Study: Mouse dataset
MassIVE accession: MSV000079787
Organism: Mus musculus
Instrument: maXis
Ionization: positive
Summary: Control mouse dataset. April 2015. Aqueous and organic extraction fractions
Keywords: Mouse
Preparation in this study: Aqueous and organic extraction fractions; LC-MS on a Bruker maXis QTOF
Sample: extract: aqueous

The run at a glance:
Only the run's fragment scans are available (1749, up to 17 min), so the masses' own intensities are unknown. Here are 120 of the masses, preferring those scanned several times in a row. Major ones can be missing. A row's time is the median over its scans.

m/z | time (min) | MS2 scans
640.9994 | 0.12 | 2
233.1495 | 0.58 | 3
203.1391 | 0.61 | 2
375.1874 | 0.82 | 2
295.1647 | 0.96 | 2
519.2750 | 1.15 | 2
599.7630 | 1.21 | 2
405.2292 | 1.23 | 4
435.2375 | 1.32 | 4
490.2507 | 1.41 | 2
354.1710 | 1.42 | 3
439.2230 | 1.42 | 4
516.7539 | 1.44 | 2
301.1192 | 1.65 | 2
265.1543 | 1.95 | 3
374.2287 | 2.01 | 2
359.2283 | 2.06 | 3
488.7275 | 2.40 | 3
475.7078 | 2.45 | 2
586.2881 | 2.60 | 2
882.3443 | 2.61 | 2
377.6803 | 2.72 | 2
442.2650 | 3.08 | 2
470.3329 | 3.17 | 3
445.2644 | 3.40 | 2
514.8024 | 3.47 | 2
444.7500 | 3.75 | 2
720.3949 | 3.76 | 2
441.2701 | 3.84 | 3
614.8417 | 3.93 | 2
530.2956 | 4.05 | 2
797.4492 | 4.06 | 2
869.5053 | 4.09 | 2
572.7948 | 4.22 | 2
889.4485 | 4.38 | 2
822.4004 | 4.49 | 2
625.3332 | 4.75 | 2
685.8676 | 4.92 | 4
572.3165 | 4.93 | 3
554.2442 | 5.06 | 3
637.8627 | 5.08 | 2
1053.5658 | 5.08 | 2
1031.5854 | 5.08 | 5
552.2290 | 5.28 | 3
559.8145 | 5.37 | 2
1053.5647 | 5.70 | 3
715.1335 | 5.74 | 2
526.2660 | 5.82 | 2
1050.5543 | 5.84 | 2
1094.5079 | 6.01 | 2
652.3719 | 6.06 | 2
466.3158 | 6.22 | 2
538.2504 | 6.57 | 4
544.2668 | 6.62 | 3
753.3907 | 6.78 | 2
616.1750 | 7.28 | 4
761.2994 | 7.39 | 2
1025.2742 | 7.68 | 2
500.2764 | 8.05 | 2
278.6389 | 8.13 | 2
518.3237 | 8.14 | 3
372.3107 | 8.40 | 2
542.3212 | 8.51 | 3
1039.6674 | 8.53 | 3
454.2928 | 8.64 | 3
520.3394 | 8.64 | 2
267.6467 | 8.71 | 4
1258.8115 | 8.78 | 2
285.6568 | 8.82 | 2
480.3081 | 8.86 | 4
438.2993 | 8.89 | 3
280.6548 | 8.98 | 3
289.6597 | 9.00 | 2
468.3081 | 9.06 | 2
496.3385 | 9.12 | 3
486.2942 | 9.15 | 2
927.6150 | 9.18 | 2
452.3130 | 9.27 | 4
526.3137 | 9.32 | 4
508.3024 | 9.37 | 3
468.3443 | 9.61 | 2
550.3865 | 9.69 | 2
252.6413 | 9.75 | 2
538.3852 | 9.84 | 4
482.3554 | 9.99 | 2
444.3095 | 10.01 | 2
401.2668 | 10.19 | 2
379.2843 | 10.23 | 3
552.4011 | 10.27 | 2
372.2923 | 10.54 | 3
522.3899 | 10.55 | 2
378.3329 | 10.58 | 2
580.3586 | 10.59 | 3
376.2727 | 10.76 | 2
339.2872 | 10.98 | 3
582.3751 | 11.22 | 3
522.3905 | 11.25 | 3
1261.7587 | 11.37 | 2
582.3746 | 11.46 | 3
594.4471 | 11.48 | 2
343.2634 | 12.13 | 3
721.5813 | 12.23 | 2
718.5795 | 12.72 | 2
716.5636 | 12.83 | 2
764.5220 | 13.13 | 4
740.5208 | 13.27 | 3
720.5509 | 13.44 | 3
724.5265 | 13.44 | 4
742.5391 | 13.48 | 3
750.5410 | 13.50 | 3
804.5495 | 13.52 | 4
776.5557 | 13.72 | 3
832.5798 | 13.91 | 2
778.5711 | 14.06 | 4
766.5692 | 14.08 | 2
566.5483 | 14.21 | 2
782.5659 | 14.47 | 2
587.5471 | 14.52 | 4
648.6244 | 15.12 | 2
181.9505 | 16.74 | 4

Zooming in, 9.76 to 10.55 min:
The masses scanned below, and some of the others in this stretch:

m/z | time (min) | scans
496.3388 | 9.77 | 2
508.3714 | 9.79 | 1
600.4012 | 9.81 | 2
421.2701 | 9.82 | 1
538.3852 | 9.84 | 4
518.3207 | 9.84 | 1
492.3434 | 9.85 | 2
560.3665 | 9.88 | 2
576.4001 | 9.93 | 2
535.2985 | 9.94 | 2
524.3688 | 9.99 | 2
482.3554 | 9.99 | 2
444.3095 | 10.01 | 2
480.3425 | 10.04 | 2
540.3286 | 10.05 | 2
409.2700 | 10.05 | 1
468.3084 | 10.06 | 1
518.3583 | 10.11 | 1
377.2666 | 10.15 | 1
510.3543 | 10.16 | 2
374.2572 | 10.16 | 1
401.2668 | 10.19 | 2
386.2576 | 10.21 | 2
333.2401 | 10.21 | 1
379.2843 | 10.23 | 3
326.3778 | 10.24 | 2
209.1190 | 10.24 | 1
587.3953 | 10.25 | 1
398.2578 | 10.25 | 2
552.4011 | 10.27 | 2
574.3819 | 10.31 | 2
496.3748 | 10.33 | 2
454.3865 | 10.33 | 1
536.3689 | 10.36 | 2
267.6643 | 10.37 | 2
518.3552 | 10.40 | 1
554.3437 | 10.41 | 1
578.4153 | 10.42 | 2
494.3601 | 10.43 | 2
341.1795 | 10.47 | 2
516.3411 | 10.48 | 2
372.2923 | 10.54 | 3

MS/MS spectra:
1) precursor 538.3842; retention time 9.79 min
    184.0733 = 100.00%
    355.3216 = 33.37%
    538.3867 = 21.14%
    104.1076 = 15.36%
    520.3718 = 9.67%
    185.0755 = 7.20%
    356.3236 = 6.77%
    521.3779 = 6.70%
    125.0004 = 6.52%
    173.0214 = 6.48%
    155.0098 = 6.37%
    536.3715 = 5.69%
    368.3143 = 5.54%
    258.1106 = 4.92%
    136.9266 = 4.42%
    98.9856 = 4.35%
lysophosphatidylcholine; LPC 19:0; C27H56NO7P; [M+H]+.
Fragment ions:
- 538.3867 C27H57NO7P+ (precursor)
- 520.3718 C27H55NO6P+ (H2O lost)
- 368.3143 C22H42NO3+
- 355.3216 C22H43O3+ (C5H14NO4P lost)
- 184.0733 C5H15NO4P+
- 173.0214 C3H10O6P+
- 155.0098 C3H8O5P+
- 125.0004 C2H6O4P+
- 104.1076 C5H14NO+

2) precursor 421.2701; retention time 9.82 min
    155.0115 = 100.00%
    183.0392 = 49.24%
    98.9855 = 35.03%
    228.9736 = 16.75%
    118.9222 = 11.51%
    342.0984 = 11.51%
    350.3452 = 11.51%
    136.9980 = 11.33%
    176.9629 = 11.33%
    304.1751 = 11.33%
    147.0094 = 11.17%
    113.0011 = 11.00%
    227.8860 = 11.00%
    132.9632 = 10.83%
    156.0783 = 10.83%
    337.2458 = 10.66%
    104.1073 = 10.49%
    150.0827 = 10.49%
Tentative composition C21H42O6P+. Some main peaks are unassigned, so the spectrum may be mixed.

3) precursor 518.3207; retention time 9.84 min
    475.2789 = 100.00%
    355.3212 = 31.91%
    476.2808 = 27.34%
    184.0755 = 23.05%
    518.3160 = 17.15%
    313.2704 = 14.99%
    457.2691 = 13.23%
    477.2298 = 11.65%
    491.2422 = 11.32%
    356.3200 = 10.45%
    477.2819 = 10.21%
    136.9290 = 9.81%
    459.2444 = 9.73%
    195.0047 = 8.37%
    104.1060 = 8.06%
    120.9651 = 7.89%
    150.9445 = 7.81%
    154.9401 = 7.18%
Probably LPE 19:0, C24H50NO7P, as [M+Na]+.
Fragment ions:
- 518.3160 C24H50NNaO7P+ (precursor)
- 475.2789 C22H45NaO7P+ (C2H5N lost)
- 459.2444 C21H41NaO7P+ (C3H9N lost)
- 457.2691 C22H43NaO6P+ (C2H7NO lost)
- 355.3212 C22H43O3+ (C2H7NNaO4P lost)
- 184.0755 C12H10NO+
- 104.1060 C5H14NO+

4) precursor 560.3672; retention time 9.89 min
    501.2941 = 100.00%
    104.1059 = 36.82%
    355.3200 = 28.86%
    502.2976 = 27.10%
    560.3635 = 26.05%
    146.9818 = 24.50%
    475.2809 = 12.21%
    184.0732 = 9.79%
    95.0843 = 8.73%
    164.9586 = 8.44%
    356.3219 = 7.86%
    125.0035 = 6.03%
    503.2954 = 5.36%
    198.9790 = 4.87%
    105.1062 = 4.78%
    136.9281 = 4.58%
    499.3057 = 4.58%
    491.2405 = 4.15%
Elutes with scan 1, and together they fit one molecule, C27H56NO7P, as [M+H]+ there and [M+Na]+ here. A weak lead: LPC 19:0, C27H56NO7P, [M+Na]+.
Fragment ions:
- 560.3635 C27H56NNaO7P+ (precursor)
- 501.2941 C24H47NaO7P+ (C3H9N lost)
- 355.3200 C22H43O3+
- 164.9586 C3H2O6P+
- 146.9818 C2H5NaO4P+
- 104.1059 C5H14NO+
- 95.0843 C7H11+

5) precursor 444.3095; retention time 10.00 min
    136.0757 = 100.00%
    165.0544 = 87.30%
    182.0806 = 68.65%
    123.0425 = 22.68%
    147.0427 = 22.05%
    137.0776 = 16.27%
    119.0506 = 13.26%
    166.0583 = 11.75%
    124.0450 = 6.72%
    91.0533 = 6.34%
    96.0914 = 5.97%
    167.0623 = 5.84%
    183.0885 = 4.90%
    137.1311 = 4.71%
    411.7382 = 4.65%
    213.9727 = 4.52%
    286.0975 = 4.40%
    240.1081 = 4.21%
By mass alone: 136.0757 C8H10NO+, 91.0533 C7H7+. Often a marker: 136.0757 (tyrosine immonium); isomers are possible. No formula scored well. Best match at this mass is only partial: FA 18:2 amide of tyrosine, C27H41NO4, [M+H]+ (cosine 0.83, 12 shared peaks).

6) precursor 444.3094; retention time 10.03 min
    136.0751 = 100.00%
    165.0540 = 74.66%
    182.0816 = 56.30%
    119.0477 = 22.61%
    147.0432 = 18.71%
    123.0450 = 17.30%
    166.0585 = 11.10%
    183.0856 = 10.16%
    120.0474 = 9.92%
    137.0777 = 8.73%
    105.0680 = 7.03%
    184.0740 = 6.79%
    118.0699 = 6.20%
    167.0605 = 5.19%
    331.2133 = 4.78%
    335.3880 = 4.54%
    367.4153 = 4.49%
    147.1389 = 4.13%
No formula scored well. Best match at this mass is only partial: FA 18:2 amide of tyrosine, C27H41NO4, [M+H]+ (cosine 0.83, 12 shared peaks).

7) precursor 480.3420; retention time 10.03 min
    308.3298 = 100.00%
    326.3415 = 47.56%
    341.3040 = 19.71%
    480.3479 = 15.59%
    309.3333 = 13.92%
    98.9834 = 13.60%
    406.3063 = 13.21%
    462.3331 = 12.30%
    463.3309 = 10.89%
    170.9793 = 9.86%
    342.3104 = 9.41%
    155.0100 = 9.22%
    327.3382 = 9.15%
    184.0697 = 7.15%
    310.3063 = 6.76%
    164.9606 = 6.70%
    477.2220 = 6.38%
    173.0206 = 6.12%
Tentative composition C24H51NO6P+. Likely class: Glycerophospholipids.
Fragment ions:
- 480.3479 C24H51NO6P+ (precursor)
- 462.3331 C24H49NO5P+ (H2O lost)
- 406.3063 C21H45NO4P+ (C3H6O2 lost)
- 341.3040 C21H41O3+ (C3H10NO3P lost)
- 326.3415 C21H44NO+ (C3H7O5P lost)
- 308.3298 C21H42N+ (C3H9O6P lost)
- 173.0206 C3H10O6P+
- 155.0100 C3H8O5P+
- 98.9834 H4O4P+

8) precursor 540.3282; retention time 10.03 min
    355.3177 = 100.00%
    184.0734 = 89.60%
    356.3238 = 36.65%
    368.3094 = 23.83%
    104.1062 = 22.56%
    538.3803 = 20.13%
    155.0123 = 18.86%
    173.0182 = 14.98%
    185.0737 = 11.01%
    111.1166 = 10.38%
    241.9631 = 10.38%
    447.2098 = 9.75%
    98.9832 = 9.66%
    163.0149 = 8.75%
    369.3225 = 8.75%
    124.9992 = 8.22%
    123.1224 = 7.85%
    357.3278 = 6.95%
Likely formula C25H50NO9P ([M+H]+, ion C25H51NO9P+). Likely class: Glycerophospholipids.
Fragment ions:
- 355.3177 C22H43O3+ (C3H8NO6P lost)
- 184.0734 C5H15NO4P+
- 163.0149 C5H8O4P+
- 124.9992 C2H6O4P+
- 111.1166 C8H15+
- 104.1062 C5H14NO+
- 98.9832 H4O4P+

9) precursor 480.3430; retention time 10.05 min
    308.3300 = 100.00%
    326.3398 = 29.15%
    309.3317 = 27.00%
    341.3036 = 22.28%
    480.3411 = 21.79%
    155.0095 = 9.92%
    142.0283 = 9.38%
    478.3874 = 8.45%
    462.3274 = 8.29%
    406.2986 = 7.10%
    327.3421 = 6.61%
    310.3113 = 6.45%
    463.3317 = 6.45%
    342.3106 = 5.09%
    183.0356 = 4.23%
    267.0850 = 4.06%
A weak lead: LPE O-19:1, C24H50NO6P, [M+H]+.
Fragment ions:
- 480.3411 C24H51NO6P+ (precursor)
- 341.3036 C21H41O3+ (C3H10NO3P lost)
- 326.3398 C21H44NO+ (C3H7O5P lost)
- 310.3113 C20H40NO+ (C4H11O5P lost)
- 308.3300 C21H42N+ (C3H9O6P lost)
- 155.0095 C3H8O5P+

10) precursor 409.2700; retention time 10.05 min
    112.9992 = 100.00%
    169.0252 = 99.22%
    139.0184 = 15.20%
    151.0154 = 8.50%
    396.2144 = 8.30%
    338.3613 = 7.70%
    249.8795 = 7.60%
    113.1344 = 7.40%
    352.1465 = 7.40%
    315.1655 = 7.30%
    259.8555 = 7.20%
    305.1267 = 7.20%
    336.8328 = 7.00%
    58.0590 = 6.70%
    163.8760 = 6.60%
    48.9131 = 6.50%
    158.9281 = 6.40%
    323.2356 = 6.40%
Tentative formulas, best first: C20H42O6P+ 0.29. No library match.

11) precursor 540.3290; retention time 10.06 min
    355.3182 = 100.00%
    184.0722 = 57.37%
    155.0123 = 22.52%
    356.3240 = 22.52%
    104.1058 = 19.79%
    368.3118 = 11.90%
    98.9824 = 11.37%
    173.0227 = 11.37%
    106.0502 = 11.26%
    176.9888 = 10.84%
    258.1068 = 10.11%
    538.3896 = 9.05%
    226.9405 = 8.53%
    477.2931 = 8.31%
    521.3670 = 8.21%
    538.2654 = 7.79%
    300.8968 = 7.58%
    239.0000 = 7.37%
A weak lead: LPS 19:0, C25H50NO9P, [M+H]+.
Fragment ions:
- 355.3182 C22H43O3+ (C3H8NO6P lost)
- 184.0722 C5H15NO4P+
- 106.0502 C3H8NO3+
- 104.1058 C5H14NO+

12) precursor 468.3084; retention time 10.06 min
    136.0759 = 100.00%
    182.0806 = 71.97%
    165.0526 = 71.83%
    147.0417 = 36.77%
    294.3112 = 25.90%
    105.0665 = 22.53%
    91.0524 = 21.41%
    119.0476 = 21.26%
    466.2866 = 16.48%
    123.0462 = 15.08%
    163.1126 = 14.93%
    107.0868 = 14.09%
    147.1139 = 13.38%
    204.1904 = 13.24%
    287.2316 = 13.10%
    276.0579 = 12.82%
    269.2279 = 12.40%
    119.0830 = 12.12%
By mass alone: 136.0759 C8H10NO+. Often a marker: 136.0759 (tyrosine immonium); isomers are possible. No formula scored well. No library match.

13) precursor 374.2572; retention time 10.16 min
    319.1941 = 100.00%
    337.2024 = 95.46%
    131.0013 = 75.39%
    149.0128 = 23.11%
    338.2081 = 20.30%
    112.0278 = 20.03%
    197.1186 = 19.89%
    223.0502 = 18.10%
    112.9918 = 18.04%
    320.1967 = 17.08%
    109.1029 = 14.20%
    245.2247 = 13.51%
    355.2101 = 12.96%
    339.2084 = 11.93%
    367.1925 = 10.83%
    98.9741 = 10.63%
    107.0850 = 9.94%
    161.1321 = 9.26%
By mass alone: 161.1321 C12H17+, 107.0850 C8H11+. No formula scored well. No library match.

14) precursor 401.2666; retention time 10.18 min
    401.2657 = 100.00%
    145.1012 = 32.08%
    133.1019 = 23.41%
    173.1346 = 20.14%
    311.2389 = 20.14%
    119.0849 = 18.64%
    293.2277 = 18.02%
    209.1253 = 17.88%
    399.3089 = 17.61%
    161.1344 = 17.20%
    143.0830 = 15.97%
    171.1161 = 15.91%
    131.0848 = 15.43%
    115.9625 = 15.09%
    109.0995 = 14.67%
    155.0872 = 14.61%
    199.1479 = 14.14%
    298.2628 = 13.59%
Tentative composition C25H37O4+. This scan alone may not settle the call.

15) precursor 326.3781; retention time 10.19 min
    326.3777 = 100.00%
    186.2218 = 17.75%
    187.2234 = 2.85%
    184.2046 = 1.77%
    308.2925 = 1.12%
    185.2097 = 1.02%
Tentatively Didecyl-dimethylammonium, CCCCCCCCCC[N+](C)(C)CCCCCCCCCC or a related isomer (C22H48N, [M]+). Likely class: Organonitrogen compounds. This scan alone may not settle the call.
Fragment ions:
- 326.3777 C22H48N+ (precursor)
- 186.2218 C12H28N+ (C10H20 lost)
- 184.2046 C12H26N+ (C10H22 lost)

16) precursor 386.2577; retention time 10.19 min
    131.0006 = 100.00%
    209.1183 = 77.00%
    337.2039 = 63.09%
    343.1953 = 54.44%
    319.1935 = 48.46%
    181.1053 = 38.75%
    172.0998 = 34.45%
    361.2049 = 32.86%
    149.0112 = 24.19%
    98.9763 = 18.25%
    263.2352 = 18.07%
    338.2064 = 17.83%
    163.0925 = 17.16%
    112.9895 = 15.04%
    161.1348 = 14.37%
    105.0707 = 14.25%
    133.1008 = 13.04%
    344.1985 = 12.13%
By mass alone: 133.1008 C10H13+. No formula scored well. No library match.

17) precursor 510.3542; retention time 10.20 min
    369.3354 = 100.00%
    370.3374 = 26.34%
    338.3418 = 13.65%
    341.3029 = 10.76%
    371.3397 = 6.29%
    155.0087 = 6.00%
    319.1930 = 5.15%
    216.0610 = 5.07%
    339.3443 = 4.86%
Lipid: LPE 20:0 (C25H52NO7P, [M+H]+).
Fragment ions:
- 369.3354 C23H45O3+ (C2H8NO4P lost)
- 341.3029 C21H41O3+ (C4H12NO4P lost)
- 338.3418 C22H44NO+ (C3H9O6P lost)

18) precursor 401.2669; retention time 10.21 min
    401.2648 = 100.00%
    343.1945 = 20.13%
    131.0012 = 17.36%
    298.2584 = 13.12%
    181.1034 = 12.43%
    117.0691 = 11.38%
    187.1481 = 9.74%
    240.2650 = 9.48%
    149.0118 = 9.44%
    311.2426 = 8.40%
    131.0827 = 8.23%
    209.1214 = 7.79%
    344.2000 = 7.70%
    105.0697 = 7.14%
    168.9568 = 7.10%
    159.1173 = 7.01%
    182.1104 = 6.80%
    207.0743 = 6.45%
Ion formula C23H38NaO4+; adduct and structure open. Another ion of the same compound would help confirm this.

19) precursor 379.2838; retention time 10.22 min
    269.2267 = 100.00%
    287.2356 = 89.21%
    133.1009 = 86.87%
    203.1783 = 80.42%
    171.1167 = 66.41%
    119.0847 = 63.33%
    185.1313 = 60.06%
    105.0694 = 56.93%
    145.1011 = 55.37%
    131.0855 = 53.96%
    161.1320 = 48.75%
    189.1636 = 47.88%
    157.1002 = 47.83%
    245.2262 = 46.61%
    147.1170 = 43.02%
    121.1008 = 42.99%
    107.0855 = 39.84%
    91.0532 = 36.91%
Likely formula C23H38O4 ([M+H]+, ion C23H39O4+). Likely class: Glycerolipids.
Fragment ions:
- 287.2356 C20H31O+ (C3H8O3 lost)
- 269.2267 C20H29+
- 245.2262 C18H29+ (C5H10O4 lost)
- 203.1783 C15H23+ (C8H16O4 lost)
- 189.1636 C14H21+ (C9H18O4 lost)
- 185.1313 C14H17+
- 171.1167 C13H15+
- 161.1320 C12H17+
- 157.1002 C12H13+
- 147.1170 C11H15+
- 145.1011 C11H13+
- 133.1009 C10H13+
- 131.0855 C10H11+
- 121.1008 C9H13+
- 119.0847 C9H11+
- 107.0855 C8H11+
- 105.0694 C8H9+
- 91.0532 C7H7+

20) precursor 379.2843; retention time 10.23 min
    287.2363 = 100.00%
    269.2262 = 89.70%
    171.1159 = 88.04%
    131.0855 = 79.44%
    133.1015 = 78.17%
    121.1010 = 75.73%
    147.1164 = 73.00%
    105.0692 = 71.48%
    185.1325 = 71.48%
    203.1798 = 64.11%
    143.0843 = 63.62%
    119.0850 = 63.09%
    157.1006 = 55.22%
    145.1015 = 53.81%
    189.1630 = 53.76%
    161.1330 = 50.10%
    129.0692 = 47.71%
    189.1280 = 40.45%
Likely formula C23H38O4 ([M+H]+, ion C23H39O4+). Likely class: Glycerolipids.
Fragment ions:
- 287.2363 C20H31O+ (C3H8O3 lost)
- 269.2262 C20H29+
- 203.1798 C15H23+ (C8H16O4 lost)
- 189.1630 C14H21+ (C9H18O4 lost)
- 189.1280 C13H17O+ (C10H22O3 lost)
- 185.1325 C14H17+
- 171.1159 C13H15+
- 161.1330 C12H17+
- 157.1006 C12H13+
- 147.1164 C11H15+
- 145.1015 C11H13+
- 143.0843 C11H11+
- 133.1015 C10H13+
- 131.0855 C10H11+
- 129.0692 C10H9+
- 121.1010 C9H13+
- 119.0850 C9H11+
- 105.0692 C8H9+

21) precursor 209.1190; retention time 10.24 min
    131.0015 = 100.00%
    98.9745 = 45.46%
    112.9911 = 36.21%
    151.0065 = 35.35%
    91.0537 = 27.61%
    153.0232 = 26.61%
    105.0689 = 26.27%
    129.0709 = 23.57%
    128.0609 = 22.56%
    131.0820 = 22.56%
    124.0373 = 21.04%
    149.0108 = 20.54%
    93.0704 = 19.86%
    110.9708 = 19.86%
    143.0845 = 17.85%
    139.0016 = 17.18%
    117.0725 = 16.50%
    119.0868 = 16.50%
By mass alone: 143.0845 C11H11+, 93.0704 C7H9+. No formula scored well. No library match.

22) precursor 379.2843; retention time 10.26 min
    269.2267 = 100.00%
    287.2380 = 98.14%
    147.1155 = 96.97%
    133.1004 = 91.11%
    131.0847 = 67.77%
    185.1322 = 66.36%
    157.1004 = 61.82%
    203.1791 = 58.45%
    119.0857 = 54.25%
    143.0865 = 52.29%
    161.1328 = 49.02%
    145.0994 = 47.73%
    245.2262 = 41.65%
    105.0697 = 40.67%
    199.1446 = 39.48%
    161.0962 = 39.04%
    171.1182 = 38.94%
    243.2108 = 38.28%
Likely formula C23H38O4 ([M+H]+, ion C23H39O4+).
Fragment ions:
- 287.2380 C20H31O+ (C3H8O3 lost)
- 269.2267 C20H29+
- 245.2262 C18H29+ (C5H10O4 lost)
- 243.2108 C18H27+ (C5H12O4 lost)
- 203.1791 C15H23+ (C8H16O4 lost)
- 185.1322 C14H17+
- 161.1328 C12H17+
- 161.0962 C11H13O+
- 157.1004 C12H13+
- 147.1155 C11H15+
- 133.1004 C10H13+
- 131.0847 C10H11+
- 119.0857 C9H11+
- 105.0697 C8H9+

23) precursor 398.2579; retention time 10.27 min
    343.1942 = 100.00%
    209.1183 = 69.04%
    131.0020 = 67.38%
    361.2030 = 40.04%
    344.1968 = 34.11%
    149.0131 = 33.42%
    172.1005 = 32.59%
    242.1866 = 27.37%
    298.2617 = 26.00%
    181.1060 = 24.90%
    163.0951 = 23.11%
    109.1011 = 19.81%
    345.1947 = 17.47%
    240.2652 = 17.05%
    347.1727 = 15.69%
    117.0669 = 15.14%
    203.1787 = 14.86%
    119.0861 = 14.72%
By mass alone: 119.0861 C9H11+, 109.1011 C8H13+. No formula scored well. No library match.

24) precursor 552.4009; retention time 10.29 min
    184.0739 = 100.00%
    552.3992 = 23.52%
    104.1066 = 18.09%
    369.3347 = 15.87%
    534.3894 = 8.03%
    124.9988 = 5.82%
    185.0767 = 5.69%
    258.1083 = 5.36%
Fragments are those of a lysophosphatidylcholine. Mass fits LPC 20:0, C28H58NO7P, as [M+H]+. The spectrum gives chain length, not branching or attachment site.
Fragment ions:
- 552.3992 C28H59NO7P+ (precursor)
- 534.3894 C28H57NO6P+ (H2O lost)
- 369.3347 C23H45O3+ (C5H14NO4P lost)
- 258.1083 C8H21NO6P+
- 184.0739 C5H15NO4P+
- 124.9988 C2H6O4P+
- 104.1066 C5H14NO+

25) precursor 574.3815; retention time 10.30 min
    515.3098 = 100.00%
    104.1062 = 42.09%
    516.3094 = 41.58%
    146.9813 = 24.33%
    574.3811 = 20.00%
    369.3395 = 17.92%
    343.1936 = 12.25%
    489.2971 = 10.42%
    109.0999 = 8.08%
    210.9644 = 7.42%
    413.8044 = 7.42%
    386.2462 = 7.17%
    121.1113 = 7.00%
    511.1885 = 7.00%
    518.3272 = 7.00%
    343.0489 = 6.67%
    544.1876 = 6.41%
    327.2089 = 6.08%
Appears at about the same time as scan 24, and the two masses fit one molecule, C28H58NO7P, as [M+H]+ there and [M+Na]+ here. So this ion is probably C28H58NNaO7P+.
Possible structures for C28H58NO7P [M+Na]+ (probability):
- CC(C)CCCCCCCCCCCCCC(C)CC(=O)OCC(O)COP(=O)([O-])OCC[N+](C)(C)C, p=0.20
- CCCCCCCCCCCCCCCCOC(C)(C)C(COP(=O)([O-])OCC[N+](C)(C)C)OC(C)=O, p=0.09
- other, p=0.71
Fragment ions:
- 574.3811 C28H58NNaO7P+ (precursor)
- 515.3098 C25H49NaO7P+ (C3H9N lost)
- 369.3395 C26H43N+•
- 146.9813 C2H5NaO4P+
- 109.0999 C8H13+
- 104.1062 C5H14NO+

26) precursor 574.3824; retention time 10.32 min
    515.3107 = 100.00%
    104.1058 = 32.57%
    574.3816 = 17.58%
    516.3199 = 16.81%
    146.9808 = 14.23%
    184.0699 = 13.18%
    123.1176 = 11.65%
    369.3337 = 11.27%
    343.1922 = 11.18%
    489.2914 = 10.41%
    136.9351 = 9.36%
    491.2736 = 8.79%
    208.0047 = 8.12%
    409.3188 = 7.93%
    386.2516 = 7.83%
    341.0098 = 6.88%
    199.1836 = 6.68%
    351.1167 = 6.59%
Elutes with scan 24, and together they fit one molecule, C28H58NO7P, as [M+H]+ there and [M+Na]+ here. So this ion is probably C28H58NNaO7P+.
Possible structures for C28H58NO7P [M+Na]+ (probability):
- CC(C)CCCCCCCCCCCCCC(C)CC(=O)OCC(O)COP(=O)([O-])OCC[N+](C)(C)C, p=0.10
- CCCCCCCCCCCCCCCCOC(C)(C)C(COP(=O)([O-])OCC[N+](C)(C)C)OC(C)=O, p=0.08
- other, p=0.82
Fragment ions:
- 574.3816 C28H58NNaO7P+ (precursor)
- 515.3107 C25H49NaO7P+ (C3H9N lost)
- 489.2914 C23H47NaO7P+ (C5H11N lost)
- 369.3337 C23H45O3+
- 146.9808 C2H5NaO4P+
- 123.1176 C9H15+
- 104.1058 C5H14NO+

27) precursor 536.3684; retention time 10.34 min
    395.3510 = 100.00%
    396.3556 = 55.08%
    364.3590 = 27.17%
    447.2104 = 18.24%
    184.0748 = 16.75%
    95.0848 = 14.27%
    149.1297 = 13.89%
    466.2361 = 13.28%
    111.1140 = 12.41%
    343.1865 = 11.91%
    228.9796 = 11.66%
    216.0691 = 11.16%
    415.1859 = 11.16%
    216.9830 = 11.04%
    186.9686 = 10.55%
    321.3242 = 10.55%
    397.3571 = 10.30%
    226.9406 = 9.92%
Tentative composition C27H55NO7P+.

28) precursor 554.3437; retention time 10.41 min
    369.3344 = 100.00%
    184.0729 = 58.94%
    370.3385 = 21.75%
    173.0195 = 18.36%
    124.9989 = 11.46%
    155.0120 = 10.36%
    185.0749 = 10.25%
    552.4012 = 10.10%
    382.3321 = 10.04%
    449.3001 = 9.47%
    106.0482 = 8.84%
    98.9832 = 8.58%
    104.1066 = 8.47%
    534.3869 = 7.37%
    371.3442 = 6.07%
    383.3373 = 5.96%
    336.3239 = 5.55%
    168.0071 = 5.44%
Probably LPS 20:0, C26H52NO9P, as [M+H]+.
Fragment ions:
- 449.3001 C23H46O6P+ (C3H7NO3 lost)
- 382.3321 C23H44NO3+ (C3H9O6P lost)
- 369.3344 C23H45O3+ (C3H8NO6P lost)
- 336.3239 C22H42NO+
- 184.0729 C5H15NO4P+
- 173.0195 C3H10O6P+
- 124.9989 C2H6O4P+
- 104.1066 C5H14NO+
- 98.9832 H4O4P+

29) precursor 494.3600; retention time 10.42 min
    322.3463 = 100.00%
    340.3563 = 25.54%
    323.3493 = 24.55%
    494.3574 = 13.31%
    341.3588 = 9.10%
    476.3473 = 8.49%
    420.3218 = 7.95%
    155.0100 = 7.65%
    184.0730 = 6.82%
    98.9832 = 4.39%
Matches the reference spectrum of LPE O-20:1: C25H52NO6P, ion [M+H]+. Class: ether lysophosphatidylethanolamine.
Fragment ions:
- 494.3574 C25H53NO6P+ (precursor)
- 476.3473 C25H51NO5P+ (H2O lost)
- 420.3218 C22H47NO4P+ (C3H6O2 lost)
- 340.3563 C22H46NO+ (C3H7O5P lost)
- 322.3463 C22H44N+ (C3H9O6P lost)
- 155.0100 C3H8O5P+

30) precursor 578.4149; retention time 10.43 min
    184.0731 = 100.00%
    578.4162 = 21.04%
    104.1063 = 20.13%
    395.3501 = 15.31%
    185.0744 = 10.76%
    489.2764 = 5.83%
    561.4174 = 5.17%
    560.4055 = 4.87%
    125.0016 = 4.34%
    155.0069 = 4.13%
LPC 22:1, C30H60NO7P, [M+H]+; lysophosphatidylcholine by its class-specific fragments. Double-bond position and branching are not determined.
Fragment ions:
- 578.4162 C30H61NO7P+ (precursor)
- 560.4055 C30H59NO6P+ (H2O lost)
- 395.3501 C25H47O3+ (C5H14NO4P lost)
- 184.0731 C5H15NO4P+
- 104.1063 C5H14NO+

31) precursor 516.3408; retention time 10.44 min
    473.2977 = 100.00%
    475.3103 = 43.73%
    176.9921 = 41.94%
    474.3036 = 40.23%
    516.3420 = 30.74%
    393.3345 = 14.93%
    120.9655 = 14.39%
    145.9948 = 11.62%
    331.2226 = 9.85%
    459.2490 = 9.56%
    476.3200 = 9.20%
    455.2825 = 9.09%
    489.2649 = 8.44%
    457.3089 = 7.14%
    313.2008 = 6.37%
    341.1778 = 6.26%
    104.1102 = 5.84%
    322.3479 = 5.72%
Comes out with scan 29, and together they fit one molecule, C25H52NO6P, as [M+H]+ there and [M+Na]+ here. A weak lead: LPE O-20:1, C25H52NO6P, [M+Na]+.
Fragment ions:
- 516.3420 C25H52NNaO6P+ (precursor)
- 473.2977 C23H47NaO6P+ (C2H5N lost)
- 457.3089 C25H46O5P+
- 393.3345 C23H46NaO3+ (C2H6NO3P lost)
- 322.3479 C22H44N+ (C3H8NaO6P lost)
- 176.9921 C3H7NaO5P+

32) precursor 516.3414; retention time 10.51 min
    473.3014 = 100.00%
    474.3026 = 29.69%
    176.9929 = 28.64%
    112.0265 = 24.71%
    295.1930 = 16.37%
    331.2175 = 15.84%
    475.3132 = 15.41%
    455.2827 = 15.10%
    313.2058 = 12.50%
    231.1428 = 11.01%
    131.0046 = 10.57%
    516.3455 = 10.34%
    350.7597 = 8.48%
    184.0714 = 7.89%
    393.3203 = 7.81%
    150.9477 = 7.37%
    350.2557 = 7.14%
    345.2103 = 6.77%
Appears at about the same time as scan 29, and together they fit one molecule, C25H52NO6P, as [M+H]+ there and [M+Na]+ here. So this ion is probably C25H52NNaO6P+.
Fragment ions:
- 516.3455 C25H52NNaO6P+ (precursor)
- 475.3132 C23H49NaO6P+ (C2H3N lost)
- 473.3014 C23H47NaO6P+ (C2H5N lost)
- 176.9929 C3H7NaO5P+

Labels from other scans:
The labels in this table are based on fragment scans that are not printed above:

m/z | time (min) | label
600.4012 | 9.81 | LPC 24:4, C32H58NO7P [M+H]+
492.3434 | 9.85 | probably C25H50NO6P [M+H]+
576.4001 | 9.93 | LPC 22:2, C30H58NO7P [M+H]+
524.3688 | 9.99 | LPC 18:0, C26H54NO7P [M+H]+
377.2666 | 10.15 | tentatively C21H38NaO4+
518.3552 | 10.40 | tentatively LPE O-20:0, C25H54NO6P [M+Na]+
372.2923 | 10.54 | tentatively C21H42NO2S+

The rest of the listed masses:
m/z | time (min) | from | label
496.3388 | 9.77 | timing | probably [M+H]+ of the molecule that gives 518.3207 (likely LPE 19:0)
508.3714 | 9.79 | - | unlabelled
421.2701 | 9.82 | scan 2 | tentatively C21H42O6P+ (the spectrum may be mixed)
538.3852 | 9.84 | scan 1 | LPC 19:0, C27H56NO7P [M+H]+
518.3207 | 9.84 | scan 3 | likely LPE 19:0, C24H50NO7P [M+Na]+
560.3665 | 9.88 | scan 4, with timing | probably [M+Na]+ of the molecule that gives 538.3852 (LPC 19:0)
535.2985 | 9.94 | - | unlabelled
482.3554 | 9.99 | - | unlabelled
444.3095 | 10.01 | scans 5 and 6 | unlabelled
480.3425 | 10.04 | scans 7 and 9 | tentatively LPE O-19:1, C24H50NO6P [M+H]+
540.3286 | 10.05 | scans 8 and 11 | tentatively LPS 19:0, C25H50NO9P [M+H]+
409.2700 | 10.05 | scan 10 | unlabelled
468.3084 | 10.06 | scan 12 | unlabelled
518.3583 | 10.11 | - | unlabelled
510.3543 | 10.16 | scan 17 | LPE 20:0, C25H52NO7P [M+H]+
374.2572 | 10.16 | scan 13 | unlabelled
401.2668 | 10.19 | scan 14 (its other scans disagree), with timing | tentatively C25H37O4+, though it may just be [M+Na]+ of the molecule that gives 379.2843 (C23H38O4)
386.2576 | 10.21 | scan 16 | unlabelled
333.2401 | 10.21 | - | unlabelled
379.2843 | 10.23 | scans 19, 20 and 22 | probably C23H38O4 [M+H]+
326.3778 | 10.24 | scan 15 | tentatively Didecyl-dimethylammonium or an isomer, C22H48N [M]+, usually a lab contaminant
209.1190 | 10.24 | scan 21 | unlabelled
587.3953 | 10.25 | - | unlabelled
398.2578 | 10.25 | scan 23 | unlabelled
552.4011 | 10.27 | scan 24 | LPC 20:0, C28H58NO7P [M+H]+
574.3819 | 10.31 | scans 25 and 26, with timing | probably [M+Na]+ of the molecule that gives 552.4011 (LPC 20:0)
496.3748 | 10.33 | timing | probably [M+H]+ of the molecule that gives 518.3552 (tentatively LPE O-20:0)
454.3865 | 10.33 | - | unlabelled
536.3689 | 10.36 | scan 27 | tentatively C27H55NO7P+
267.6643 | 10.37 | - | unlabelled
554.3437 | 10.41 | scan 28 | likely LPS 20:0, C26H52NO9P [M+H]+
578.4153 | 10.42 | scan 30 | LPC 22:1, C30H60NO7P [M+H]+
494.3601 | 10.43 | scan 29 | putatively LPE O-20:1, C25H52NO6P [M+H]+
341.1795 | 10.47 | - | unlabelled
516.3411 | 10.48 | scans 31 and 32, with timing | probably [M+Na]+ of the molecule that gives 494.3601 (putatively LPE O-20:1)

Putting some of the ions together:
- At 9.84 min, 2 masses probably come from one molecule, LPC 19:0 (C27H56NO7P): 538.3852 [M+H]+ and 560.3665 [M+Na]+.
- At 9.84 min, 2 masses probably come from one molecule, likely LPE 19:0 (C24H50NO7P): 518.3207 [M+Na]+ and 496.3388 [M+H]+.
- At 10.27 min, 2 masses probably come from one molecule, LPC 20:0 (C28H58NO7P): 552.4011 [M+H]+ and 574.3819 [M+Na]+.
- At 10.40 min, 2 masses probably come from one molecule, tentatively LPE O-20:0 (C25H54NO6P): 518.3552 [M+Na]+ and 496.3748 [M+H]+.
- At 10.43 min, 2 masses probably come from one molecule, putatively LPE O-20:1 (C25H52NO6P): 494.3601 [M+H]+ and 516.3411 [M+Na]+.